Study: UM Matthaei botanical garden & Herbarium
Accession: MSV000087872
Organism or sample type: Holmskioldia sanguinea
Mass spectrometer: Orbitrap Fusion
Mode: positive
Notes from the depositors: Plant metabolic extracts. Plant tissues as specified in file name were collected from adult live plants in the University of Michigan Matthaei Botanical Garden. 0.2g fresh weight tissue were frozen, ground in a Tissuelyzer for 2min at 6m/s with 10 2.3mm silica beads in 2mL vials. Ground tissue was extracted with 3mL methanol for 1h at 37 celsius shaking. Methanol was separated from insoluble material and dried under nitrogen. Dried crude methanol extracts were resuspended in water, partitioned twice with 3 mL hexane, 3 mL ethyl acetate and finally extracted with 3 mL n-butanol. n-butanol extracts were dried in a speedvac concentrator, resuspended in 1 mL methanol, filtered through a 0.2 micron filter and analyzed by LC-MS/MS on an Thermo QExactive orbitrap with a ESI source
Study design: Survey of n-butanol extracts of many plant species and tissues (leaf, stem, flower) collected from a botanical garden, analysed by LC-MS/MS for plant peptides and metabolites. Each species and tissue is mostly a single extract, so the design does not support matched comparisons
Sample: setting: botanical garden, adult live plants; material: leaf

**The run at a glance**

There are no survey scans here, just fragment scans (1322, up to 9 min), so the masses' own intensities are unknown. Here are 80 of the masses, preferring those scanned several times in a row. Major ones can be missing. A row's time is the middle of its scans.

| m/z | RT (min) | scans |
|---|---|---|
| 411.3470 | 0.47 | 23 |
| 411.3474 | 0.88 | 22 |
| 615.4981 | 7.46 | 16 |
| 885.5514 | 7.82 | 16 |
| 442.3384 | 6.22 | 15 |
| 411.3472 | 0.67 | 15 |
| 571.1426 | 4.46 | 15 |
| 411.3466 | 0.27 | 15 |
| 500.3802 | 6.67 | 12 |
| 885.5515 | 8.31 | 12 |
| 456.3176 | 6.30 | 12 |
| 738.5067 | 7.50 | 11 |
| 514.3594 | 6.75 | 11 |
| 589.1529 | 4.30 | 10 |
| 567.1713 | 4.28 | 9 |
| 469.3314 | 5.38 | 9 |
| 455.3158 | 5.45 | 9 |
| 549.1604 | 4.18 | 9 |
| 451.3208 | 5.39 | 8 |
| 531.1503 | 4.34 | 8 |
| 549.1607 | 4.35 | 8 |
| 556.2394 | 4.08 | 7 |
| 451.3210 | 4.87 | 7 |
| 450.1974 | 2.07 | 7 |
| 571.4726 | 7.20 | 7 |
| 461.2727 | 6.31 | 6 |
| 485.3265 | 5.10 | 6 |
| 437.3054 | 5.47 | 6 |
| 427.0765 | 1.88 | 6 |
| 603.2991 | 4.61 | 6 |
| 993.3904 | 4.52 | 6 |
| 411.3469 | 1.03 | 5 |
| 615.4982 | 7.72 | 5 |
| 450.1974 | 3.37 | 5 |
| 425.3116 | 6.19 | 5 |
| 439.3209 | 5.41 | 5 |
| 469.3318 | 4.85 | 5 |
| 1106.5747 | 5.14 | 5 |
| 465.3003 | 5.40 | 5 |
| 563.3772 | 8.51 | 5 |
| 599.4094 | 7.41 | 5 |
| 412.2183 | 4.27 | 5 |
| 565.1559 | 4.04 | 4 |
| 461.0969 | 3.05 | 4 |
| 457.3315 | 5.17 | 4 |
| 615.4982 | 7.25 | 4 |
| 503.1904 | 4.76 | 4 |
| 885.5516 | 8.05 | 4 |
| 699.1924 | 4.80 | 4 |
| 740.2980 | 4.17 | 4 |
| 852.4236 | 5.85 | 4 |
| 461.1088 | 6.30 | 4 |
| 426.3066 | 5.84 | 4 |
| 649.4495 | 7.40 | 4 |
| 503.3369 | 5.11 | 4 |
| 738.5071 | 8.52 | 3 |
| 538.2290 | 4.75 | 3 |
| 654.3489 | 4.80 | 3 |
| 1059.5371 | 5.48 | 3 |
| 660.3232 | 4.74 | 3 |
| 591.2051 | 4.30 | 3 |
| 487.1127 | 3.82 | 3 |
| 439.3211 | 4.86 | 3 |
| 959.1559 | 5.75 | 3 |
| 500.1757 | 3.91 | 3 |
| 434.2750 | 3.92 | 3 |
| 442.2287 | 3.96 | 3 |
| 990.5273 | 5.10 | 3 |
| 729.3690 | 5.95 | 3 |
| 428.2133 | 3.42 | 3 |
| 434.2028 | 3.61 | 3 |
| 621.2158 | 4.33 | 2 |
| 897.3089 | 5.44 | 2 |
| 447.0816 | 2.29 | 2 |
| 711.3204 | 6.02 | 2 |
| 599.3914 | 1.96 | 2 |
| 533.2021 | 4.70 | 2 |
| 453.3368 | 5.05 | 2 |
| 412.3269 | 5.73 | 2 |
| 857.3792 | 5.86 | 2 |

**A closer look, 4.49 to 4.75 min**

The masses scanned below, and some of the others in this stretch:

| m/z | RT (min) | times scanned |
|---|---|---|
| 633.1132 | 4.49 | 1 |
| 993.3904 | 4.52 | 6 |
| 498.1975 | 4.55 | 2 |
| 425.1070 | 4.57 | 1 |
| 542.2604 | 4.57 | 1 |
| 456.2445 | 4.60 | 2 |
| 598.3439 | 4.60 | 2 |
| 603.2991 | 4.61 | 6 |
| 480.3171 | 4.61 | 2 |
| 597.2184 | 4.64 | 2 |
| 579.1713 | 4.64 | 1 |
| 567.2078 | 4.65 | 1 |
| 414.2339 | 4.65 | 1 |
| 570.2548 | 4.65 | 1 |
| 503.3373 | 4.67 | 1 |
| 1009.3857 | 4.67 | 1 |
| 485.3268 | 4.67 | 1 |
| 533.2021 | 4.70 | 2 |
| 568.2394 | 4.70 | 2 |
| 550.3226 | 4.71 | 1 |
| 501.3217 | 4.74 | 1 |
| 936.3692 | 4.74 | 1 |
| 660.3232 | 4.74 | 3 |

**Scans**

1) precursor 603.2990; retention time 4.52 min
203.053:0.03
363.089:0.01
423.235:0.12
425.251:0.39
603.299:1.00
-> Ion C27H48NaO13+, likely [M+Na]+ of C27H48O13; structure open.
Fragment ions:
  203.053 = C6H12NaO6+
  423.235 = C21H36NaO7+
  425.251 = C21H38NaO7+
  603.299 = precursor
Chance of each structure for C27H48O13 [M+Na]+:
  C=CC(C)(CCC=C(C)CCC(OC1OC(CO)C(O)C(O)C1O)C(C)(C)O)OC1OC(CO)C(O)C(O)C1O (in silico), p=0.13
  C=CC(C)(CCC=C(C)CCC(O)C(C)(C)OC1OC(CO)C(O)C(O)C1O)OC1OC(CO)C(O)C(O)C1O (in silico), p=0.05
  not listed, p=0.82

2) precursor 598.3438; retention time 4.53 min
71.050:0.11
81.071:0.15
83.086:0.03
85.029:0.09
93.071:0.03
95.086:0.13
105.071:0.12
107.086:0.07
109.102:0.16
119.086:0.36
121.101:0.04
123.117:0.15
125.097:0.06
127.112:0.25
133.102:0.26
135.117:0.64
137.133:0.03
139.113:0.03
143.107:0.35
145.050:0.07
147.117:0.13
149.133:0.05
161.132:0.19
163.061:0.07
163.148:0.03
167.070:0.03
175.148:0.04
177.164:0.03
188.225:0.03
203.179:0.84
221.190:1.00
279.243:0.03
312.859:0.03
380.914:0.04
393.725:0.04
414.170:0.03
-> Comes out with scan 1, and the two masses fit one molecule, C27H48O13, as [M+Na]+ there and [M+NH4]+ here. So this ion is probably C27H52NO13+.
Fragment ions:
  71.050 = C4H7O+
  81.071 = C6H9+
  85.029 = C4H5O2+
  95.086 = C7H11+
  105.071 = C8H9+
  107.086 = C8H11+
  109.102 = C8H13+
  119.086 = C9H11+
  121.101 = C9H13+
  123.117 = C9H15+
  125.097 = C8H13O+
  127.112 = C8H15O+
  133.102 = C10H13+
  135.117 = C10H15+
  143.107 = C8H15O2+
  145.050 = C6H9O4+
  147.117 = C11H15+
  149.133 = C11H17+
  161.132 = C12H17+
  163.061 = C6H11O5+
  203.179 = C15H23+
  221.190 = C15H25O+

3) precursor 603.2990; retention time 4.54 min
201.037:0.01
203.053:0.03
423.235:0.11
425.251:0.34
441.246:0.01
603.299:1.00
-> Ion C27H48NaO13+, likely [M+Na]+ of C27H48O13; structure open.
Fragment ions:
  203.053 = C6H12NaO6+
  423.235 = C21H36NaO7+
  425.251 = C21H38NaO7+
  603.299 = precursor
Chance of each structure for C27H48O13 [M+Na]+:
  C=CC(C)(CCC=C(C)CCC(OC1OC(CO)C(O)C(O)C1O)C(C)(C)O)OC1OC(CO)C(O)C(O)C1O (in silico), p=0.13
  C=CC(C)(CCC=C(C)CCC(O)C(C)(C)OC1OC(CO)C(O)C(O)C1O)OC1OC(CO)C(O)C(O)C1O (in silico), p=0.05
  not listed, p=0.82

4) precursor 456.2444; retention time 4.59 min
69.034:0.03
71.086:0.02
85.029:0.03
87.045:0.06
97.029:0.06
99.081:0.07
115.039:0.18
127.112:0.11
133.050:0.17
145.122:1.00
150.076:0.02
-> Ion C19H38NO11+, likely [M+NH4]+ of C19H34O11; structure open. Likely class: Fatty Acyls.
Fragment ions:
  87.045 = C4H7O2+
  97.029 = C5H5O2+
  99.081 = C6H11O+
  115.039 = C5H7O3+
  127.112 = C8H15O+
  133.050 = C5H9O4+
  145.122 = C8H17O2+
Chance of each structure for C19H34O11 [M+NH4]+:
  CCCCCC(=O)CCOC1OC(COC2OCC(O)(CO)C2O)C(O)C(O)C1O (in silico), p=0.09
  CCCCCC(=O)CCOC1OC(CO)C(O)C(O)C1OC1OCC(O)(CO)C1O (in silico), p=0.03
  not listed, p=0.88

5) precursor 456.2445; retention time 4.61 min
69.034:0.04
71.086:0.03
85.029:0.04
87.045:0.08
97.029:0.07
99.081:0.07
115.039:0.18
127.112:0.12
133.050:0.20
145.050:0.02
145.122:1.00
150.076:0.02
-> Ion C19H38NO11+, likely [M+NH4]+ of C19H34O11; structure open. Likely class: Fatty Acyls.
Fragment ions:
  87.045 = C4H7O2+
  97.029 = C5H5O2+
  99.081 = C6H11O+
  115.039 = C5H7O3+
  127.112 = C8H15O+
  133.050 = C5H9O4+
  145.122 = C8H17O2+
Chance of each structure for C19H34O11 [M+NH4]+:
  CCCCCC(=O)CCOC1OC(COC2OCC(O)(CO)C2O)C(O)C(O)C1O (in silico), p=0.09
  CCCCCC(=O)CCOC1OC(CO)C(O)C(O)C1OC1OCC(O)(CO)C1O (in silico), p=0.03
  not listed, p=0.88

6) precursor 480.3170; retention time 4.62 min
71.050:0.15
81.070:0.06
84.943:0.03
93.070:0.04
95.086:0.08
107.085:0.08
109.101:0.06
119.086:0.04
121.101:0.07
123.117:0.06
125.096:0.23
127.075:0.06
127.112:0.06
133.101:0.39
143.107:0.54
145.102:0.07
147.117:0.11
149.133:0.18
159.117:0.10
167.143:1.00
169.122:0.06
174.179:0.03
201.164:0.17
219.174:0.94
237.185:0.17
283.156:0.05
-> Ion C23H46NO9+, likely [M+NH4]+ of C23H42O9; structure open.
Fragment ions:
  71.050 = C4H7O+
  81.070 = C6H9+
  95.086 = C7H11+
  107.085 = C8H11+
  109.101 = C8H13+
  119.086 = C9H11+
  121.101 = C9H13+
  123.117 = C9H15+
  125.096 = C8H13O+
  127.075 = C7H11O2+
  127.112 = C8H15O+
  133.101 = C10H13+
  143.107 = C8H15O2+
  145.102 = C11H13+
  147.117 = C11H15+
  149.133 = C11H17+
  159.117 = C12H15+
  167.143 = C11H19O+
  169.122 = C10H17O2+
  201.164 = C15H21+
  219.174 = C15H23O+
  237.185 = C15H25O2+

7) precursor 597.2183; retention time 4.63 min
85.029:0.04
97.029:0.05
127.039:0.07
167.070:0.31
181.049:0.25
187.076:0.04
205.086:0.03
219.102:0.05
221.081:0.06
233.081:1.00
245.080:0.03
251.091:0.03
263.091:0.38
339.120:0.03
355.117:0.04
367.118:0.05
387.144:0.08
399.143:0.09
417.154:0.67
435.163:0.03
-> Tentatively COc1cc(C(=O)C2COC(c3cc(OC)c(OC4OC(CO)C(O)C(O)C4O)c(OC)c3)C2CO)cc(OC)c1O or a related isomer (C28H36O14, [M+H]+). Likely class: Lignan glycosides.
Fragment ions:
  97.029 = C5H5O2+
  127.039 = C6H7O3+
  167.070 = C9H11O3+
  181.049 = C9H9O4+
  219.102 = C13H15O3+
  221.081 = C12H13O4+
  233.081 = C13H13O4+
  263.091 = C14H15O5+
  387.144 = C21H23O7+
  399.143 = C22H23O7+
  417.154 = C22H25O8+

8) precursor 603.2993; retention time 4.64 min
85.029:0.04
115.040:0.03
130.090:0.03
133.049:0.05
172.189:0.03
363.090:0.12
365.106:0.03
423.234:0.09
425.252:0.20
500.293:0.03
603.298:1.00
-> Ion C27H48NaO13+, likely [M+Na]+ of C27H48O13; structure open.
Fragment ions:
  85.029 = C4H5O2+
  115.040 = C5H7O3+
  133.049 = C5H9O4+
  363.090 = C12H20NaO11+
  365.106 = C12H22NaO11+
  425.252 = C21H38NaO7+
  603.298 = precursor

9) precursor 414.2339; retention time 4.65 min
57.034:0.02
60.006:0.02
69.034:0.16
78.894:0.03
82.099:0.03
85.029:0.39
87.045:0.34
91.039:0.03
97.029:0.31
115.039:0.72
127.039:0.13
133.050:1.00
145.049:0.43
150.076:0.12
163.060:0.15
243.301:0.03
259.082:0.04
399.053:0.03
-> Tentatively hexyl 6-O-pentopyranosylhexopyranoside, CCCCCCOC1OC(COC2OCC(O)C(O)C2O)C(O)C(O)C1O or a related isomer (C17H32O10, [M+NH4]+). Likely class: Fatty Acyls.
Fragment ions:
  69.034 = C4H5O+
  85.029 = C4H5O2+
  87.045 = C4H7O2+
  97.029 = C5H5O2+
  115.039 = C5H7O3+
  127.039 = C6H7O3+
  133.050 = C5H9O4+
  145.049 = C6H9O4+
  150.076 = C5H12NO4+
  163.060 = C6H11O5+

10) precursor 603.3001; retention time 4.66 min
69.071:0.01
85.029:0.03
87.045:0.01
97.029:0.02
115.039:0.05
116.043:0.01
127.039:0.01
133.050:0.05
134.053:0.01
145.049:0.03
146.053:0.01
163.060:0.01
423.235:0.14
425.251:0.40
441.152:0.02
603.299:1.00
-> Ion C27H48NaO13+, likely [M+Na]+ of C27H48O13; structure open.
Fragment ions:
  85.029 = C4H5O2+
  115.039 = C5H7O3+
  133.050 = C5H9O4+
  145.049 = C6H9O4+
  423.235 = C21H36NaO7+
  425.251 = C21H38NaO7+
  603.299 = precursor

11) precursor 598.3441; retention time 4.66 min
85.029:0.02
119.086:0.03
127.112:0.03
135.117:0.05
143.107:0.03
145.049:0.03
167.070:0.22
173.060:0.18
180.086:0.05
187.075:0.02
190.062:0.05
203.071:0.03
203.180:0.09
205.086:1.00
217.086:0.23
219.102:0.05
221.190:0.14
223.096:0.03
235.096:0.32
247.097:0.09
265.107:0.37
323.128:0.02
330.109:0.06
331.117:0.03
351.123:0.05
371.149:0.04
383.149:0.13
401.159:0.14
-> Comes out with scan 1, and together they fit one molecule, C27H48O13, as [M+Na]+ there and [M+NH4]+ here. That would make the ion C27H52NO13+.
Fragment ions:
  135.117 = C10H15+
  167.070 = C9H11O3+
  173.060 = C11H9O2+
  203.180 = C15H23+
  205.086 = C12H13O3+
  217.086 = C13H13O3+
  219.102 = C13H15O3+
  221.190 = C15H25O+
  235.096 = C13H15O4+
  247.097 = C14H15O4+
  265.107 = C14H17O5+

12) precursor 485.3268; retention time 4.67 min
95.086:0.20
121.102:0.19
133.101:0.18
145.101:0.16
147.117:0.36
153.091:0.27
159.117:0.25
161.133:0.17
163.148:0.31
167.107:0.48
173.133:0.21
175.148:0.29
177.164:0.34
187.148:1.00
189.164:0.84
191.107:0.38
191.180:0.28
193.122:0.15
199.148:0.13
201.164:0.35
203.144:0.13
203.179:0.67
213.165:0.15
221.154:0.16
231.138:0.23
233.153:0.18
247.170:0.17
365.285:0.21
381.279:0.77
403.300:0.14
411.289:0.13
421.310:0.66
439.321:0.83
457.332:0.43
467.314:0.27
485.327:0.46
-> The ion is C30H45O5+.
Fragment ions:
  95.086 = C7H11+
  121.102 = C9H13+
  133.101 = C10H13+
  145.101 = C11H13+
  147.117 = C11H15+
  153.091 = C9H13O2+
  159.117 = C12H15+
  161.133 = C12H17+
  163.148 = C12H19+
  167.107 = C10H15O2+
  173.133 = C13H17+
  175.148 = C13H19+
  177.164 = C13H21+
  187.148 = C14H19+
  189.164 = C14H21+
  191.107 = C12H15O2+
  191.180 = C14H23+
  193.122 = C12H17O2+
  199.148 = C15H19+
  201.164 = C15H21+
  203.144 = C14H19O+
  203.179 = C15H23+
  213.165 = C16H21+
  221.154 = C14H21O2+
  231.138 = C15H19O2+
  233.153 = C15H21O2+
  247.170 = C16H23O2+
  365.285 = C26H37O+
  381.279 = C26H37O2+
  403.300 = C29H39O+
  411.289 = C27H39O3+
  421.310 = C29H41O2+
  439.321 = C29H43O3+
  457.332 = C29H45O4+
  485.327 = precursor

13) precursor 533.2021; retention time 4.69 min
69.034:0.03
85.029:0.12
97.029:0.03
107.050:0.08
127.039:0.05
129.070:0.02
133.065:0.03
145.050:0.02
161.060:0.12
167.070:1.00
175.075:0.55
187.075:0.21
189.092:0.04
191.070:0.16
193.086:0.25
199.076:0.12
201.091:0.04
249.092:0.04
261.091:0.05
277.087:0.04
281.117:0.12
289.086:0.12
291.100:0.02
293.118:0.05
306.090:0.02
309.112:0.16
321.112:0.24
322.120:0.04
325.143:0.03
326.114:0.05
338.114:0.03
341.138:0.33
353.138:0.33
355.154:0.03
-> Tentatively COc1cc(C2Oc3c(OC)cc(C=CCO)cc3C2COC2OC(CO)C(O)C(O)C2O)cc(OC)c1O or a related isomer (C27H34O12, [M+H-H2O]+). Likely class: 2-arylbenzofuran flavonoids.
Fragment ions:
  85.029 = C4H5O2+
  107.050 = C7H7O+
  127.039 = C6H7O3+
  161.060 = C10H9O2+
  167.070 = C9H11O3+
  175.075 = C11H11O2+
  187.075 = C12H11O2+
  191.070 = C11H11O3+
  193.086 = C11H13O3+
  199.076 = C13H11O2+
  261.091 = C18H13O2+
  281.117 = C18H17O3+
  289.086 = C19H13O3+
  293.118 = C19H17O3+
  309.112 = C19H17O4+
  321.112 = C20H17O4+
  341.138 = C20H21O5+
  353.138 = C21H21O5+

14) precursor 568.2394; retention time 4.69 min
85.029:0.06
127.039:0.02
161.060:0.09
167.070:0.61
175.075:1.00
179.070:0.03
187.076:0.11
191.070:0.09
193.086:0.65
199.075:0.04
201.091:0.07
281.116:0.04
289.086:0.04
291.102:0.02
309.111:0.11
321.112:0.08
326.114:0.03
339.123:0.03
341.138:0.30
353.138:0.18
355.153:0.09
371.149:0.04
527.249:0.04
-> Elutes with scan 13, and together they fit one molecule, C27H34O12, as [M+H-H2O]+ there and [M+NH4]+ here. Tentatively COc1cc(C2Oc3c(OC)cc(C=CCO)cc3C2COC2OC(CO)C(O)C(O)C2O)cc(OC)c1O or a related isomer (C27H34O12, [M+NH4]+). Likely class: 2-arylbenzofuran flavonoids.
Fragment ions:
  85.029 = C4H5O2+
  161.060 = C10H9O2+
  167.070 = C9H11O3+
  175.075 = C11H11O2+
  187.076 = C12H11O2+
  191.070 = C11H11O3+
  193.086 = C11H13O3+
  199.075 = C13H11O2+
  201.091 = C13H13O2+
  341.138 = C20H21O5+
  371.149 = C21H23O6+

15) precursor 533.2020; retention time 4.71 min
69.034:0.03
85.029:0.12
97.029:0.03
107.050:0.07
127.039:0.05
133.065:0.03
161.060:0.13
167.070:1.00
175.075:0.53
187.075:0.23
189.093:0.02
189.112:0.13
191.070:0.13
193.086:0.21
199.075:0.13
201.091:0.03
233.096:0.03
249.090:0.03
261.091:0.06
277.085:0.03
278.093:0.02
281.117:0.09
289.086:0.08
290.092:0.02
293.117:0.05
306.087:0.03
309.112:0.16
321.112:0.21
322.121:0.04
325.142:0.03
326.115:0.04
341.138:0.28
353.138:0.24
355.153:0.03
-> Tentatively COc1cc(C2Oc3c(OC)cc(C=CCO)cc3C2COC2OC(CO)C(O)C(O)C2O)cc(OC)c1O or a related isomer (C27H34O12, [M+H-H2O]+). Likely class: 2-arylbenzofuran flavonoids.
Fragment ions:
  85.029 = C4H5O2+
  107.050 = C7H7O+
  127.039 = C6H7O3+
  161.060 = C10H9O2+
  167.070 = C9H11O3+
  175.075 = C11H11O2+
  187.075 = C12H11O2+
  189.112 = C9H17O4+
  191.070 = C11H11O3+
  193.086 = C11H13O3+
  199.075 = C13H11O2+
  261.091 = C18H13O2+
  281.117 = C18H17O3+
  289.086 = C19H13O3+
  293.117 = C19H17O3+
  309.112 = C19H17O4+
  321.112 = C20H17O4+
  341.138 = C20H21O5+
  353.138 = C21H21O5+

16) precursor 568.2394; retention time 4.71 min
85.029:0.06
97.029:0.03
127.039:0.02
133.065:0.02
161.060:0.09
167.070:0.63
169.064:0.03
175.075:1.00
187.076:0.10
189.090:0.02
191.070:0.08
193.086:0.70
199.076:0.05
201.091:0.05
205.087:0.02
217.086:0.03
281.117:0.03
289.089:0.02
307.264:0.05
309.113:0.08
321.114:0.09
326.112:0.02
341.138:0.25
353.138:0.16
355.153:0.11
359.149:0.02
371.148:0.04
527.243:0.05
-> Elutes with scan 13, and together they fit one molecule, C27H34O12, as [M+H-H2O]+ there and [M+NH4]+ here. Tentatively COc1cc(C2Oc3c(OC)cc(C=CCO)cc3C2COC2OC(CO)C(O)C(O)C2O)cc(OC)c1O or a related isomer (C27H34O12, [M+NH4]+). Likely class: 2-arylbenzofuran flavonoids.
Fragment ions:
  85.029 = C4H5O2+
  161.060 = C10H9O2+
  167.070 = C9H11O3+
  175.075 = C11H11O2+
  187.076 = C12H11O2+
  191.070 = C11H11O3+
  193.086 = C11H13O3+
  199.076 = C13H11O2+
  201.091 = C13H13O2+
  309.113 = C19H17O4+
  341.138 = C20H21O5+

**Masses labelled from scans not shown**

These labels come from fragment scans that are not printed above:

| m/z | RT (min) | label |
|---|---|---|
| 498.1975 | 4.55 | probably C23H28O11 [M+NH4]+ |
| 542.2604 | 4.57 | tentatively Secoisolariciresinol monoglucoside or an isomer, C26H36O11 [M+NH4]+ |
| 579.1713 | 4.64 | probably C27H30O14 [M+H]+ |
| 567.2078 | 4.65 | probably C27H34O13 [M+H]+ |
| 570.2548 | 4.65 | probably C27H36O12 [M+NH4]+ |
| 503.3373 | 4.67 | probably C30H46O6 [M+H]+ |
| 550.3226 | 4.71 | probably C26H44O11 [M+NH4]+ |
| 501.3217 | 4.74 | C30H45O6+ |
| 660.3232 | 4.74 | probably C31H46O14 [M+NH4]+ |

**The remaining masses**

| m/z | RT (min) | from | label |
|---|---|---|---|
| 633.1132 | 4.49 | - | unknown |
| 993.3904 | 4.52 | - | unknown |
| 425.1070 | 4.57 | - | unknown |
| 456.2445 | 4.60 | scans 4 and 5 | probably C19H34O11 [M+NH4]+ |
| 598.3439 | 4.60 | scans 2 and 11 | probably C27H48O13 [M+NH4]+ |
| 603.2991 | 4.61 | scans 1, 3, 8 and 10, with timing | probably [M+Na]+ of the molecule that gives 598.3439 (C27H48O13) |
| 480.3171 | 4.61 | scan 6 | probably C23H42O9 [M+NH4]+ |
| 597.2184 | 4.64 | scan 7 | tentatively COc1cc(C(=O)C2COC(c3cc(OC)c(OC4OC(CO)C(O)C(O)C4O)c(OC)c3)C2CO)cc(OC)c1O or an isomer, C28H36O14 [M+H]+ |
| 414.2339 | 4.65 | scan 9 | tentatively hexyl 6-O-pentopyranosylhexopyranoside or an isomer, C17H32O10 [M+NH4]+ |
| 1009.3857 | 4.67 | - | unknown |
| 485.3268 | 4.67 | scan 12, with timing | probably [M+H-H2O]+ of the molecule that gives 503.3373 (C30H46O6) |
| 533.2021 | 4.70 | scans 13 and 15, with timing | probably [M+H-H2O]+ of the molecule that gives 568.2394 (C27H34O12) |
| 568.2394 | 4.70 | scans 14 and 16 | tentatively COc1cc(C2Oc3c(OC)cc(C=CCO)cc3C2COC2OC(CO)C(O)C(O)C2O)cc(OC)c1O or an isomer, C27H34O12 [M+NH4]+ |
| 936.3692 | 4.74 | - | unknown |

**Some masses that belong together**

- At 4.60 min, 2 masses probably come from one molecule, C27H48O13: 598.3439 [M+NH4]+ and 603.2991 [M+Na]+.
- At 4.67 min, 2 masses probably come from one molecule, C30H46O6: 503.3373 [M+H]+ and 485.3268 [M+H-H2O]+.
- At 4.70 min, 2 masses probably come from one molecule, tentatively COc1cc(C2Oc3c(OC)cc(C=CCO)cc3C2COC2OC(CO)C(O)C(O)C2O)cc(OC)c1O or an isomer (C27H34O12): 568.2394 [M+NH4]+ and 533.2021 [M+H-H2O]+.